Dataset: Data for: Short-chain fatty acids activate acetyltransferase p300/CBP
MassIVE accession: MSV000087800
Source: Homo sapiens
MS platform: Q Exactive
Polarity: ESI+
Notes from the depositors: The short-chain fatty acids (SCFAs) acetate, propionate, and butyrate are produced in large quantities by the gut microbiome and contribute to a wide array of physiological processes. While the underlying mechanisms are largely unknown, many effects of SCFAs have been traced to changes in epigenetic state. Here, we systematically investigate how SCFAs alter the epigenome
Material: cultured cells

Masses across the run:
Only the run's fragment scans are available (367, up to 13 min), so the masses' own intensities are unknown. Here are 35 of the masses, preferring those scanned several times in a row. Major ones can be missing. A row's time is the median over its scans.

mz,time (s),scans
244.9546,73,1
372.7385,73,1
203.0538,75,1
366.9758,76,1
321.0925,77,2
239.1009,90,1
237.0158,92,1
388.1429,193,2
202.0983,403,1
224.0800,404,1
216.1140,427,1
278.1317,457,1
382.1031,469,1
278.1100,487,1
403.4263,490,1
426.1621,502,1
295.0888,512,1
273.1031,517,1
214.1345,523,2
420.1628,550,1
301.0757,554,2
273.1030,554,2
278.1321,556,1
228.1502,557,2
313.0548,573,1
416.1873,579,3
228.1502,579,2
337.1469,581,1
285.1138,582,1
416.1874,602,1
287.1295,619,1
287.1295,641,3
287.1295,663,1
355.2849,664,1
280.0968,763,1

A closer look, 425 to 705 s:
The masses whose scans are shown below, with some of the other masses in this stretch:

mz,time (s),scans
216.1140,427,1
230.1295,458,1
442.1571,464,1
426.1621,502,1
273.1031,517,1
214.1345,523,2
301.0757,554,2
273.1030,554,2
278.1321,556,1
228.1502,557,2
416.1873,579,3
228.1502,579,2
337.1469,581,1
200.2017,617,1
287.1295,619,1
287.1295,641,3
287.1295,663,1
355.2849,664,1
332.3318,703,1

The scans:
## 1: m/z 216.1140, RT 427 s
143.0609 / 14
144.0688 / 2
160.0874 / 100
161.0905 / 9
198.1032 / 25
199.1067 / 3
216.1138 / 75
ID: Ion C12H14N3O+, likely [M+H]+ of C12H13N3O; structure open. Estimated probability 1.00. Class: Quinolines and derivatives.
Ranked candidates for C12H13N3O [M+H]+:
- CCC(=O)NNc1ccc2ccccc2n1 (in silico): 0.19
- something else: 0.81
Peaks:
- 216.1138 C12H14N3O+ (precursor)
- 198.1032 C12H12N3+ loss of H2O
- 160.0874 C9H10N3+ loss of C3H4O
- 143.0609 C9H7N2+ loss of C3H7NO

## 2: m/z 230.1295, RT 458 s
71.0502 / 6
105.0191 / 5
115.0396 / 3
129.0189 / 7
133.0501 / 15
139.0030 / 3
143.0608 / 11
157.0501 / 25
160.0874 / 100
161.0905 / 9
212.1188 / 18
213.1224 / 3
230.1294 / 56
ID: Ion C13H16N3O+, likely [M+H]+ of C13H15N3O; structure open. Estimated probability 0.99.
Ranked candidates for C13H15N3O [M+H]+:
- CCCC(=O)NNc1ccc2ccccc2n1 (in silico): 0.09
- CC(C)C(=O)NNc1ccc2ccccc2n1 (in silico): 0.04
- something else: 0.87
Peaks:
- 230.1294 C13H16N3O+ (precursor)
- 212.1188 C13H14N3+ loss of H2O
- 160.0874 C9H10N3+ loss of C4H6O
- 143.0608 C9H7N2+ loss of C4H9NO
- 71.0502 C4H7O+

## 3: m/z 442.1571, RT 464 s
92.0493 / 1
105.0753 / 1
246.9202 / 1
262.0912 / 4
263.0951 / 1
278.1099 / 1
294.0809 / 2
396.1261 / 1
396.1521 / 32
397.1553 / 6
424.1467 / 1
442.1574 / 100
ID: Best formula C19H17F2N9O2 as [M+H]+; not identified further.
Peaks:
- 442.1574 C19H18F2N9O2+ (precursor)
- 396.1521 C18H16F2N9+ loss of CH2O2
- 262.0912 C12H10F2N5+

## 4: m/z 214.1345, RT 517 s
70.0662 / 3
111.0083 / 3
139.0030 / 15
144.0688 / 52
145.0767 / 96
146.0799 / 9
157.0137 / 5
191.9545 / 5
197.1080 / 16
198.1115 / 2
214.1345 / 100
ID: Ion C13H16N3+, likely [M+H]+ of C13H15N3; structure open. Estimated probability 0.99.
Peaks:
- 214.1345 C13H16N3+ (precursor)
- 197.1080 C13H13N2+ loss of NH3
- 145.0767 C9H9N2+ loss of C4H7N
- 144.0688 C9H8N2+•

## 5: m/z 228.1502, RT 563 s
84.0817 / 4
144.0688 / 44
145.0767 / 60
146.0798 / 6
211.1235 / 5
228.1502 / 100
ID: Ion C14H18N3+, likely [M+H]+ of C14H17N3; structure open. Estimated probability 0.99. Class: Quinolines and derivatives.
Peaks:
- 228.1502 C14H18N3+ (precursor)
- 211.1235 C14H15N2+ loss of NH3
- 145.0767 C9H9N2+ loss of C5H9N
- 144.0688 C9H8N2+•
- 84.0817 C5H10N+

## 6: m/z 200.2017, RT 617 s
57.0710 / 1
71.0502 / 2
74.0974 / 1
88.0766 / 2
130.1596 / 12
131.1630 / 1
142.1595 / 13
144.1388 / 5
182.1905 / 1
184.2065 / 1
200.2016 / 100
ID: Ion C12H26NO+, likely [M+H]+ of C12H25NO; structure open. Estimated probability 0.98.
Ranked candidates for C12H25NO [M+H]+:
- N,N-dibutylbutanamide, CCCCN(CCCC)C(=O)CCC: 0.17
- 4-(dibutylamino)butanal, CCCCN(CCCC)CCCC=O: 0.07
- something else: 0.76
Peaks:
- 200.2016 C12H26NO+ (precursor)
- 182.1905 C12H24N+ loss of H2O
- 144.1388 C8H18NO+ loss of C4H8
- 142.1595 C9H20N+ loss of C3H6O
- 130.1596 C8H20N+ loss of C4H6O
- 88.0766 C4H10NO+
- 74.0974 C4H12N+
- 71.0502 C4H7O+
- 57.0710 C4H9+

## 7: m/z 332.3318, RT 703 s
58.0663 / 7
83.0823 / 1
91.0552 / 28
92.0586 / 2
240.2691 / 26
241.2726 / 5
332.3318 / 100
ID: Benzyl-dimethyl-tetradecylammonium, CCCCCCCCCCCCCC[N+](C)(C)Cc1ccccc1 or a close isomer (C23H42N, [M]+). Estimated probability 0.97. Class: Benzene and substituted derivatives.
Peaks:
- 332.3318 C23H42N+ (precursor)
- 240.2691 C16H34N+ loss of C7H8
- 91.0552 C7H7+
- 58.0663 C3H8N+

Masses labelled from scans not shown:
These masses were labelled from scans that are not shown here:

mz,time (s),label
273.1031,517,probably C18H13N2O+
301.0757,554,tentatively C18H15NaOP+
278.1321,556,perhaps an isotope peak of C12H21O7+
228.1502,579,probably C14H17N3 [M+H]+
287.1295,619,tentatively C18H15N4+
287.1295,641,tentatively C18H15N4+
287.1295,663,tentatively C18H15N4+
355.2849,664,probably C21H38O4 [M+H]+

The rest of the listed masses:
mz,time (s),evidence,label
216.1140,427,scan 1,probably C12H13N3O [M+H]+
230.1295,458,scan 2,probably C13H15N3O [M+H]+
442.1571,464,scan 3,probably C19H17F2N9O2 [M+H]+
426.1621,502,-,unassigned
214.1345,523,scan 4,probably C13H15N3 [M+H]+
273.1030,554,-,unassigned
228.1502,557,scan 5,probably C14H17N3 [M+H]+
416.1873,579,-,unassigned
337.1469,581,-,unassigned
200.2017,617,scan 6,probably C12H25NO [M+H]+
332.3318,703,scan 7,"Benzyl-dimethyl-tetradecylammonium or an isomer, C23H42N [M]+, usually a lab contaminant"